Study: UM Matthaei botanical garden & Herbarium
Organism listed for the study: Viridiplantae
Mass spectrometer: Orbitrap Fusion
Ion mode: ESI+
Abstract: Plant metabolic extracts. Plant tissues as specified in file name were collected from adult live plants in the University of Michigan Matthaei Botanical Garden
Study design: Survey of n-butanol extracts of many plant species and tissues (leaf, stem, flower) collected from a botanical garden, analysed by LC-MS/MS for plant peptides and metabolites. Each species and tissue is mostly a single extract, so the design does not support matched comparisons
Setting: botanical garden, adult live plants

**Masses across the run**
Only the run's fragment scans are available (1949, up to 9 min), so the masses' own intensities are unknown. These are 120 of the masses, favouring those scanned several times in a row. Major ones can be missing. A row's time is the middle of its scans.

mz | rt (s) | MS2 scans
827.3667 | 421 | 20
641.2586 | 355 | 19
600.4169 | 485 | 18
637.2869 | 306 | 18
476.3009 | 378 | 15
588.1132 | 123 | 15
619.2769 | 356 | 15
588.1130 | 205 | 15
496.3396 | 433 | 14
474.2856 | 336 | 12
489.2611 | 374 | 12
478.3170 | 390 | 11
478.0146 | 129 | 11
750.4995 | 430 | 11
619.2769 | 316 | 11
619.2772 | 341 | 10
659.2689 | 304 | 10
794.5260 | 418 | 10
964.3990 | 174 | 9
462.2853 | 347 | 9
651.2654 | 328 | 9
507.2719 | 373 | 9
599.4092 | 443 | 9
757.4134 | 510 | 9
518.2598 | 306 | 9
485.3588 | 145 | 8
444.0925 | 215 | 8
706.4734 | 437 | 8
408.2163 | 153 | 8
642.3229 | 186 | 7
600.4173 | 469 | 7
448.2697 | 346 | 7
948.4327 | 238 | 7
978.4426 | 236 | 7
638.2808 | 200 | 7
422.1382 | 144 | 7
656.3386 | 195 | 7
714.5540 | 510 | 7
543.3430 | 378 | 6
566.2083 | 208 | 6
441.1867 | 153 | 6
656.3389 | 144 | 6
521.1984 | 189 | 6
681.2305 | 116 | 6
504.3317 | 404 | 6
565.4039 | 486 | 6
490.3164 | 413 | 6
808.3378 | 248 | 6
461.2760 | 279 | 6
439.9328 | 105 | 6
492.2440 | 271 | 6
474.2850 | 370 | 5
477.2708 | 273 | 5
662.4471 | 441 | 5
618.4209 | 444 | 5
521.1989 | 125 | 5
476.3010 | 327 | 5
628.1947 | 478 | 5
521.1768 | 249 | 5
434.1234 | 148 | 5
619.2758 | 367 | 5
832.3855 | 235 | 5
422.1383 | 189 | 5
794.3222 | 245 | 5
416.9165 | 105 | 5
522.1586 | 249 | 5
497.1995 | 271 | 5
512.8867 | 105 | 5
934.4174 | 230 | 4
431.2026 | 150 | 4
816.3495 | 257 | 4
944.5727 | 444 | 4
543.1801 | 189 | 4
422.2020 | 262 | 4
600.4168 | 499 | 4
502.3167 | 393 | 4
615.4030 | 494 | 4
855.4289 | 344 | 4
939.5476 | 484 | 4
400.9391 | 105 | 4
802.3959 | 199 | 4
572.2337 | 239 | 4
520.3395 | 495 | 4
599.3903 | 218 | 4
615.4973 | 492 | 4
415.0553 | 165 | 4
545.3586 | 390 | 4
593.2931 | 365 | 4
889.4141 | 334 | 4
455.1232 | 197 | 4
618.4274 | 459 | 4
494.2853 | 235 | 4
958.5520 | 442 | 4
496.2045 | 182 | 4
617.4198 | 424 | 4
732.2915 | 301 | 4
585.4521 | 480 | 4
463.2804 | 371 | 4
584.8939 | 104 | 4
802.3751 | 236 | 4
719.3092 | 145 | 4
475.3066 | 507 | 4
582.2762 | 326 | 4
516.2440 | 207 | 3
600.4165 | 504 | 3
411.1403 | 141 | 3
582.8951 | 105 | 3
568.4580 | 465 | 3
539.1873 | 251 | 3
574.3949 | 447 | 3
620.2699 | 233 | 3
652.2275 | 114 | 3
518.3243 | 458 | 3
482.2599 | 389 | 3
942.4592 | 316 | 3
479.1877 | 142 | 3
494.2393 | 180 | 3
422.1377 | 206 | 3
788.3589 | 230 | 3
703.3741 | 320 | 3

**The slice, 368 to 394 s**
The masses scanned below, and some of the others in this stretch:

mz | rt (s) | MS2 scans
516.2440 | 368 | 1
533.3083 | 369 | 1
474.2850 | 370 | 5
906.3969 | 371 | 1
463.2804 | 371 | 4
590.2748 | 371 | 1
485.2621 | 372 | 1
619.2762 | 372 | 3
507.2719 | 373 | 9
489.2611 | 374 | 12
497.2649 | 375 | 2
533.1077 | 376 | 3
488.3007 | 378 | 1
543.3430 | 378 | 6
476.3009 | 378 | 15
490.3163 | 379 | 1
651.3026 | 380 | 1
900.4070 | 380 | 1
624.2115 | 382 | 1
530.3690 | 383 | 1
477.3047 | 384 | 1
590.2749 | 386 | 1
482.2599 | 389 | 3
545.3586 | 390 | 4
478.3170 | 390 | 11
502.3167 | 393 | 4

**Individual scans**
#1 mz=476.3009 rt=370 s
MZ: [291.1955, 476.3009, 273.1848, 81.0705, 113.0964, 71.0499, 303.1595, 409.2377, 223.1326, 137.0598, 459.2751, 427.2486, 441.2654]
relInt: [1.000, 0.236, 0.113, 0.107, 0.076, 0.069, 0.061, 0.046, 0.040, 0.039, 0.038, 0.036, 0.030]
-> Composition C27H42NO6+; not identified further. Estimated probability 0.98.
Fragment ions: 71.0499 C4H7O+; 81.0705 C6H9+; 113.0964 C7H13O+; 273.1848 C18H25O2+; 291.1955 C18H27O3+ (loss of C9H15NO3); 303.1595 C18H23O4+ (loss of C9H19NO2); 409.2377 C26H33O4+; 476.3009 C27H42NO6+ precursor

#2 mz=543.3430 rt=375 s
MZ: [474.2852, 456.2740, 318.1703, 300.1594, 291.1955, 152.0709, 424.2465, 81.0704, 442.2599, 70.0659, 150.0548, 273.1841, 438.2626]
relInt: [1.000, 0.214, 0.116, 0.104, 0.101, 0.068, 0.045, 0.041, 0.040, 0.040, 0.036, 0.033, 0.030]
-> Tentative composition C31H47N2O6+. Estimated probability 0.81.
Fragment ions: 81.0704 C6H9+; 152.0709 C8H10NO2+; 291.1955 C18H27O3+; 300.1594 C18H22NO3+; 318.1703 C18H24NO4+; 456.2740 C27H38NO5+ (loss of C4H9NO); 474.2852 C27H40NO6+ (loss of C4H7N)

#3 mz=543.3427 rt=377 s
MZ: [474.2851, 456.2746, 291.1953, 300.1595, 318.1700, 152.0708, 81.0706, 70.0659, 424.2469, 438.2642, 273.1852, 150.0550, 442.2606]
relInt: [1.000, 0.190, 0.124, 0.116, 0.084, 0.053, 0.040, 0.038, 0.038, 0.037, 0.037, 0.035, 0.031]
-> Tentative composition C31H47N2O6+. Estimated probability 0.81.
Fragment ions: 81.0706 C6H9+; 152.0708 C8H10NO2+; 291.1953 C18H27O3+; 300.1595 C18H22NO3+; 318.1700 C18H24NO4+; 456.2746 C27H38NO5+ (loss of C4H9NO); 474.2851 C27H40NO6+ (loss of C4H7N)

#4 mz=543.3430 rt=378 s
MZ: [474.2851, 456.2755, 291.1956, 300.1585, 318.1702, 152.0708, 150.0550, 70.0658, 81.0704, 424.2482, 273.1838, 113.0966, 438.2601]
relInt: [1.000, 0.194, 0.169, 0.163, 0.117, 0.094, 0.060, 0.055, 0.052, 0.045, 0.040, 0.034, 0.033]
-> Tentative composition C31H47N2O6+. Estimated probability 0.81.
Fragment ions: 70.0658 C4H8N+; 81.0704 C6H9+; 150.0550 C8H8NO2+; 152.0708 C8H10NO2+; 291.1956 C18H27O3+; 318.1702 C18H24NO4+; 424.2482 C26H34NO4+ (loss of C5H13NO2); 456.2755 C27H38NO5+ (loss of C4H9NO); 474.2851 C27H40NO6+ (loss of C4H7N)

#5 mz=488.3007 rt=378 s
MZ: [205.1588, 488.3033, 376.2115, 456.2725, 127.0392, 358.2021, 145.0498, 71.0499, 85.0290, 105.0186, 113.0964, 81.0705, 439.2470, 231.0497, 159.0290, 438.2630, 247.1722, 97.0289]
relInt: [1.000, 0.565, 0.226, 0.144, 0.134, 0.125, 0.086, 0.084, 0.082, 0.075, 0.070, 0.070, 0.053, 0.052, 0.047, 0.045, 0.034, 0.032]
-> Composition C28H42NO6+; not identified further. Estimated probability 0.91.
Fragment ions: 71.0499 C4H7O+; 81.0705 C6H9+; 85.0290 C4H5O2+; 105.0186 C3H5O4+; 113.0964 C7H13O+; 127.0392 C6H7O3+; 145.0498 C6H9O4+; 159.0290 C6H7O5+; 205.1588 C14H21O+; 358.2021 C21H28NO4+ (loss of C7H14O2); 376.2115 C21H30NO5+ (loss of C7H12O); 488.3033 C28H42NO6+ precursor

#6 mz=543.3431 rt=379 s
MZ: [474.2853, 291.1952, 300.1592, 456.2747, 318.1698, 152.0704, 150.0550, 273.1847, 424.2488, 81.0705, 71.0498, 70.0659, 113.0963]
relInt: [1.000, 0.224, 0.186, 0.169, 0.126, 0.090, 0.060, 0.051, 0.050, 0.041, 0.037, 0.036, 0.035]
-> Tentative composition C31H47N2O6+. Estimated probability 0.81.
Fragment ions: 81.0705 C6H9+; 150.0550 C8H8NO2+; 152.0704 C8H10NO2+; 273.1847 C18H25O2+; 291.1952 C18H27O3+; 300.1592 C18H22NO3+; 318.1698 C18H24NO4+; 424.2488 C26H34NO4+ (loss of C5H13NO2); 456.2747 C27H38NO5+ (loss of C4H9NO); 474.2853 C27H40NO6+ (loss of C4H7N)

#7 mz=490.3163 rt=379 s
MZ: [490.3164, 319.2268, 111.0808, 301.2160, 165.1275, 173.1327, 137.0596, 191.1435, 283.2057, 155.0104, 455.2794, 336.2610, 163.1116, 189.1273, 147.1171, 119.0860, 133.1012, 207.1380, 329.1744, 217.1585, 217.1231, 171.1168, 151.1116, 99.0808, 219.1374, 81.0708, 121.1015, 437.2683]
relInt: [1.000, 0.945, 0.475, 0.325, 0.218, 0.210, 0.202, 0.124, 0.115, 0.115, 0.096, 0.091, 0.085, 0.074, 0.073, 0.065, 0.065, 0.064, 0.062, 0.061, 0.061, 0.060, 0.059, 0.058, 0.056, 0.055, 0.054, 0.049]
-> Tentative composition C28H44NO6+. Estimated probability 0.88.
Fragment ions: 81.0708 C6H9+; 99.0808 C6H11O+; 111.0808 C7H11O+; 119.0860 C9H11+; 121.1015 C9H13+; 133.1012 C10H13+; 137.0596 C8H9O2+; 147.1171 C11H15+; 151.1116 C10H15O+; 163.1116 C11H15O+; 165.1275 C11H17O+; 171.1168 C13H15+; 173.1327 C13H17+; 189.1273 C13H17O+; 191.1435 C13H19O+; 207.1380 C13H19O2+; 217.1231 C14H17O2+; 217.1585 C15H21O+; 219.1374 C14H19O2+; 283.2057 C20H27O+; 301.2160 C20H29O2+ (loss of C8H15NO4); 319.2268 C20H31O3+ (loss of C8H13NO3); 329.1744 C20H25O4+ (loss of C8H19NO2); 437.2683 C28H37O4+ (loss of 2 H2O + NH3); 455.2794 C28H39O5+ (loss of H2O + NH3); 490.3164 C28H44NO6+ precursor

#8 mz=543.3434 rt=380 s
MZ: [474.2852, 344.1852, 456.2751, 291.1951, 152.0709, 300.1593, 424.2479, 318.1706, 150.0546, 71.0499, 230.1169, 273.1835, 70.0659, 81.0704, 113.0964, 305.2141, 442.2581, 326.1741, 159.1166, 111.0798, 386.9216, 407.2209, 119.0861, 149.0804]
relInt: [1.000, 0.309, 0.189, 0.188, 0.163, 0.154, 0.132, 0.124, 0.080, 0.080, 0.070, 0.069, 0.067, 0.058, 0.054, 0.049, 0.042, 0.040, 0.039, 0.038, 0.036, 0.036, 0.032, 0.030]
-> Tentative composition C31H47N2O6+. Estimated probability 0.81.
Fragment ions: 70.0659 C4H8N+; 71.0499 C4H7O+; 81.0704 C6H9+; 113.0964 C7H13O+; 150.0546 C8H8NO2+; 152.0709 C8H10NO2+; 291.1951 C18H27O3+; 300.1593 C18H22NO3+; 318.1706 C18H24NO4+; 344.1852 C20H26NO4+ (loss of C11H21NO2); 424.2479 C26H34NO4+ (loss of C5H13NO2); 456.2751 C27H38NO5+ (loss of C4H9NO); 474.2852 C27H40NO6+ (loss of C4H7N)

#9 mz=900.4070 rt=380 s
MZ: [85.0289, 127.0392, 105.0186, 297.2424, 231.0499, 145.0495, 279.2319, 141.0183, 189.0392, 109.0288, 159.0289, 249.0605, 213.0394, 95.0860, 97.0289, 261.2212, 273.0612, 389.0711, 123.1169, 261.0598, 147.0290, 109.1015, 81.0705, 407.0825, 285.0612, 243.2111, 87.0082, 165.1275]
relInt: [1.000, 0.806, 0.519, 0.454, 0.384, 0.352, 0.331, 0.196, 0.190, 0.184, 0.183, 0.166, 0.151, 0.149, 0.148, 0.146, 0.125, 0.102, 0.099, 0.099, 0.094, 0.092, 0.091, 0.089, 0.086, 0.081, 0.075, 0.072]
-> Tentative composition C39H66NO22+. Estimated probability 0.84.
Fragment ions: 81.0705 C6H9+; 85.0289 C4H5O2+; 87.0082 C3H3O3+; 95.0860 C7H11+; 97.0289 C5H5O2+; 105.0186 C3H5O4+; 109.0288 C6H5O2+; 109.1015 C8H13+; 123.1169 C9H15+; 127.0392 C6H7O3+; 141.0183 C6H5O4+; 145.0495 C6H9O4+; 147.0290 C5H7O5+; 159.0289 C6H7O5+; 165.1275 C11H17O+; 189.0392 C7H9O6+; 213.0394 C9H9O6+; 231.0499 C9H11O7+; 243.2111 C18H27+; 249.0605 C9H13O8+; 261.2212 C18H29O+; 273.0612 C11H13O8+; 279.2319 C18H31O2+; 285.0612 C12H13O8+; 297.2424 C18H33O3+; 389.0711 C15H17O12+; 407.0825 C15H19O13+

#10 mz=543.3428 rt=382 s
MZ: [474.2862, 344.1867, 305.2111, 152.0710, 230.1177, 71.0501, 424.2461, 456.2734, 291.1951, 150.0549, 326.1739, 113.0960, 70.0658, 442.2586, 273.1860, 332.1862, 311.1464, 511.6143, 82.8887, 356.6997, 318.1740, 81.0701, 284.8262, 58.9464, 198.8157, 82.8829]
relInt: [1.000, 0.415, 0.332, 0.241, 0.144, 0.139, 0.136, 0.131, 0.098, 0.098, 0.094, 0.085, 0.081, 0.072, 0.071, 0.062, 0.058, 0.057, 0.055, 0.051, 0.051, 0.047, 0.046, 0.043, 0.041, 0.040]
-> Tentative composition C31H47N2O6+. Estimated probability 0.81.
Fragment ions: 70.0658 C4H8N+; 71.0501 C4H7O+; 81.0701 C6H9+; 113.0960 C7H13O+; 150.0549 C8H8NO2+; 152.0710 C8H10NO2+; 230.1177 C14H16NO2+; 273.1860 C18H25O2+; 291.1951 C18H27O3+; 305.2111 C19H29O3+; 332.1862 C19H26NO4+; 344.1867 C20H26NO4+ (loss of C11H21NO2); 442.2586 C26H36NO5+ (loss of C5H11NO); 474.2862 C27H40NO6+ (loss of C4H7N)

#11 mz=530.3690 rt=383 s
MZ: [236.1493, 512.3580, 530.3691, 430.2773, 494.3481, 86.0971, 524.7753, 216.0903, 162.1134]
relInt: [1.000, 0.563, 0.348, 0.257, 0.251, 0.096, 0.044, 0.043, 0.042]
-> Tentatively the lipid LDGTS 18:2;O2 (C28H51NO8, [M+H]+). Estimated probability 0.59.
Fragment ions: 86.0971 C5H12N+; 162.1134 C7H16NO3+; 236.1493 C10H22NO5+; 494.3481 C28H48NO6+ (loss of 2 H2O); 512.3580 C28H50NO7+ (loss of H2O); 530.3691 C28H52NO8+ precursor

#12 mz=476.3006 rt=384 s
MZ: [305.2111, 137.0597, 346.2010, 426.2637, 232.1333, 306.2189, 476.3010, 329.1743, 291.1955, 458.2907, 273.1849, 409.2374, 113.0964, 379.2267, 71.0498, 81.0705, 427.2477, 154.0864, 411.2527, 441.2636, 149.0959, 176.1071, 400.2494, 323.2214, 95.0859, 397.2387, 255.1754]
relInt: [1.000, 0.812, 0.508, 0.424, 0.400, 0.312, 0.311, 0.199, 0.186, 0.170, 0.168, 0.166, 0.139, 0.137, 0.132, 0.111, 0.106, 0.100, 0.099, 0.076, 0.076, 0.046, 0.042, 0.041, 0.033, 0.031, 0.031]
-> Composition C27H42NO6+; not identified further. Estimated probability 1.00.
Fragment ions: 71.0498 C4H7O+; 81.0705 C6H9+; 113.0964 C7H13O+; 137.0597 C8H9O2+; 149.0959 C10H13O+; 154.0864 C8H12NO2+; 176.1071 C11H14NO+; 232.1333 C14H18NO2+; 273.1849 C18H25O2+; 291.1955 C18H27O3+ (loss of C9H15NO3); 305.2111 C19H29O3+ (loss of C8H13NO3); 306.2189 C19H30O3+•; 323.2214 C19H31O4+ (loss of C8H11NO2); 329.1743 C20H25O4+ (loss of C7H17NO2); 346.2010 C20H28NO4+ (loss of C7H14O2); 379.2267 C25H31O3+; 400.2494 C24H34NO4+ (loss of C3H8O2); 409.2374 C26H33O4+; 411.2527 C26H35O4+; 426.2637 C26H36NO4+; 427.2477 C26H35O5+; 441.2636 C27H37O5+ (loss of H2O + NH3); 458.2907 C27H40NO5+ (loss of H2O); 476.3010 C27H42NO6+ precursor

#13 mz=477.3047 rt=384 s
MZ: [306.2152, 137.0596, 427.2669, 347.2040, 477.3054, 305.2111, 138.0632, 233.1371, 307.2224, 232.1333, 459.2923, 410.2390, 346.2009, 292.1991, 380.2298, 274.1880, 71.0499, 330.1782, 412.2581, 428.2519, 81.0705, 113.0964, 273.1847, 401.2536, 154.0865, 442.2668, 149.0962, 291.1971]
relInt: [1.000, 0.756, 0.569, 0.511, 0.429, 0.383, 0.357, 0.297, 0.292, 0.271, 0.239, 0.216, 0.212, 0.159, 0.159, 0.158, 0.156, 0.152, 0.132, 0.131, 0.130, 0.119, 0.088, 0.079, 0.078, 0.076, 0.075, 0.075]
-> Composition C27H42NO6+; not identified further. What was isolated is the M+1 isotope of that ion.

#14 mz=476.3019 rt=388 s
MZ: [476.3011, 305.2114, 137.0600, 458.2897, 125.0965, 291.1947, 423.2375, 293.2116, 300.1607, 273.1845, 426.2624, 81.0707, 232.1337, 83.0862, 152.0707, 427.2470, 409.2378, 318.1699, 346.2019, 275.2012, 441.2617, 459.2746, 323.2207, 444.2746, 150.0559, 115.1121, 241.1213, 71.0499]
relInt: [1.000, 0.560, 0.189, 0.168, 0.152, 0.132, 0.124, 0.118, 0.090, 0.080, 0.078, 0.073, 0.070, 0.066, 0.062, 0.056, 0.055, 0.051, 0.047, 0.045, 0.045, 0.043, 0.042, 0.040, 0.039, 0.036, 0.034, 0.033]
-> Composition C27H42NO6+; not identified further. A better scan would help confirm this. Estimated probability 0.94.
Fragment ions: 71.0499 C4H7O+; 81.0707 C6H9+; 83.0862 C6H11+; 115.1121 C7H15O+; 125.0965 C8H13O+; 137.0600 C8H9O2+; 150.0559 C8H8NO2+; 152.0707 C8H10NO2+; 232.1337 C14H18NO2+; 273.1845 C18H25O2+; 275.2012 C18H27O2+; 293.2116 C18H29O3+ (loss of C9H13NO3); 300.1607 C18H22NO3+ (loss of C9H20O3); 305.2114 C19H29O3+ (loss of C8H13NO3); 318.1699 C18H24NO4+ (loss of C9H18O2); 346.2019 C20H28NO4+ (loss of C7H14O2); 409.2378 C26H33O4+; 444.2746 C26H38NO5+ (loss of CH4O); 458.2897 C27H40NO5+ (loss of H2O); 459.2746 C27H39O6+ (loss of NH3); 476.3011 C27H42NO6+ precursor

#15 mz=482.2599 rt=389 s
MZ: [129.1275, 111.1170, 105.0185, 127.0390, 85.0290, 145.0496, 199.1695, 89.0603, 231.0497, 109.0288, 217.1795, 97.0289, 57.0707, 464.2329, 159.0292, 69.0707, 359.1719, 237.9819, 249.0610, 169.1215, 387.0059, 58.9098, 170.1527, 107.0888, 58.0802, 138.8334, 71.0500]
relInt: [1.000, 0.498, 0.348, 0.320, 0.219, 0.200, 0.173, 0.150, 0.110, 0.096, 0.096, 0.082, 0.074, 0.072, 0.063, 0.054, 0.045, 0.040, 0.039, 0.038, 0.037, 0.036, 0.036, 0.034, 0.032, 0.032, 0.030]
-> Likely formula C21H36O11 ([M+NH4]+, ion C21H40NO11+). Estimated probability 0.96.
Fragment ions: 57.0707 C4H9+; 69.0707 C5H9+; 85.0290 C4H5O2+; 89.0603 C4H9O2+; 97.0289 C5H5O2+; 105.0185 C3H5O4+; 109.0288 C6H5O2+; 111.1170 C8H15+; 127.0390 C6H7O3+; 129.1275 C8H17O+; 145.0496 C6H9O4+; 159.0292 C6H7O5+; 199.1695 C12H23O2+; 217.1795 C12H25O3+; 231.0497 C9H11O7+

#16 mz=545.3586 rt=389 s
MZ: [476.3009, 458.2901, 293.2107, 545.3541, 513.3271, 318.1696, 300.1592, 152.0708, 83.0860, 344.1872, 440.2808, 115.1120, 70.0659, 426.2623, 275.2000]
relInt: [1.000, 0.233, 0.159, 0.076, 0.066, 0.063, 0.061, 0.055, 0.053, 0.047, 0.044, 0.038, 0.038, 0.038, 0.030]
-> Tentative composition C31H49N2O6+. Estimated probability 0.58.
Fragment ions: 83.0860 C6H11+; 152.0708 C8H10NO2+; 293.2107 C18H29O3+; 300.1592 C18H22NO3+; 318.1696 C18H24NO4+; 344.1872 C20H26NO4+; 440.2808 C27H38NO4+ (loss of C4H11NO2); 458.2901 C27H40NO5+ (loss of C4H9NO); 476.3009 C27H42NO6+ (loss of C4H7N); 545.3541 C31H49N2O6+ precursor

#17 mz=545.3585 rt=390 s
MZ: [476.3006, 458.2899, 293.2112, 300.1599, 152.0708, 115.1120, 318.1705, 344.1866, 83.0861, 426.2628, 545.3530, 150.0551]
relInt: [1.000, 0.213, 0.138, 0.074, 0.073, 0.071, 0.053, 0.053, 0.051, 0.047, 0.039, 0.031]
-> Tentative composition C31H49N2O6+. Estimated probability 0.58.
Fragment ions: 83.0861 C6H11+; 115.1120 C7H15O+; 152.0708 C8H10NO2+; 293.2112 C18H29O3+; 300.1599 C18H22NO3+; 318.1705 C18H24NO4+; 344.1866 C20H26NO4+; 458.2899 C27H40NO5+ (loss of C4H9NO); 476.3006 C27H42NO6+ (loss of C4H7N); 545.3530 C31H49N2O6+ precursor

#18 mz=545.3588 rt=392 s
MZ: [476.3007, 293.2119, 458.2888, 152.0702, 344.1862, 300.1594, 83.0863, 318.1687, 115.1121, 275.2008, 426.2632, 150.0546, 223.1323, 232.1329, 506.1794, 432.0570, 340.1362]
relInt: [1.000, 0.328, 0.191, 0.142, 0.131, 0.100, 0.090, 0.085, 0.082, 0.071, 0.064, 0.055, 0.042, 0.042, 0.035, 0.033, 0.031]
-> Tentative composition C31H49N2O6+. Estimated probability 0.58.
Fragment ions: 83.0863 C6H11+; 115.1121 C7H15O+; 150.0546 C8H8NO2+; 152.0702 C8H10NO2+; 223.1323 C13H19O3+; 232.1329 C14H18NO2+; 275.2008 C18H27O2+; 293.2119 C18H29O3+; 300.1594 C18H22NO3+; 344.1862 C20H26NO4+; 476.3007 C27H42NO6+ (loss of C4H7N)

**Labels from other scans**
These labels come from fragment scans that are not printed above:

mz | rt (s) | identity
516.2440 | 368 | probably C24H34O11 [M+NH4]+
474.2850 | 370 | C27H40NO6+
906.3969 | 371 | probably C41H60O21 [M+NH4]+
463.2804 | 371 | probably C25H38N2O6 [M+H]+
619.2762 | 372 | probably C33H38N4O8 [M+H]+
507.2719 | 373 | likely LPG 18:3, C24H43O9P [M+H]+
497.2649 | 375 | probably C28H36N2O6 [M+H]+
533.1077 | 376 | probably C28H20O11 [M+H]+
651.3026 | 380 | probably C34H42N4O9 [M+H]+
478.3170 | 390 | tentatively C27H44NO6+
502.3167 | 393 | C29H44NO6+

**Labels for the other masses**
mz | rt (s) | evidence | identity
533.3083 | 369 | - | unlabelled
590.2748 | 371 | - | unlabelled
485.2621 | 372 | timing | probably [M+Na]+ of the molecule that gives 463.2804 (C25H38N2O6)
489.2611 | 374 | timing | probably [M+H-H2O]+ of the molecule that gives 507.2719 (likely LPG 18:3)
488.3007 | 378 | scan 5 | C28H42NO6+
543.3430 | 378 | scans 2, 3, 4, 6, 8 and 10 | tentatively C31H47N2O6+
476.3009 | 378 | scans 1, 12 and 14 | C27H42NO6+
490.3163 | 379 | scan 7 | tentatively C28H44NO6+
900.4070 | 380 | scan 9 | tentatively C39H66NO22+
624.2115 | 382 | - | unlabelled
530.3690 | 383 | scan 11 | tentatively LDGTS 18:2;O2, C28H51NO8 [M+H]+
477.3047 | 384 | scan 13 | perhaps an isotope peak of C27H42NO6+
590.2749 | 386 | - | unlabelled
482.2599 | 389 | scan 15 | probably C21H36O11 [M+NH4]+
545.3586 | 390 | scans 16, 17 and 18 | tentatively C31H49N2O6+

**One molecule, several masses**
- At 371 s, 2 masses probably come from one molecule, C25H38N2O6: 463.2804 [M+H]+ and 485.2621 [M+Na]+.
- At 373 s, 2 masses probably come from one molecule, likely LPG 18:3 (C24H43O9P): 507.2719 [M+H]+ and 489.2611 [M+H-H2O]+.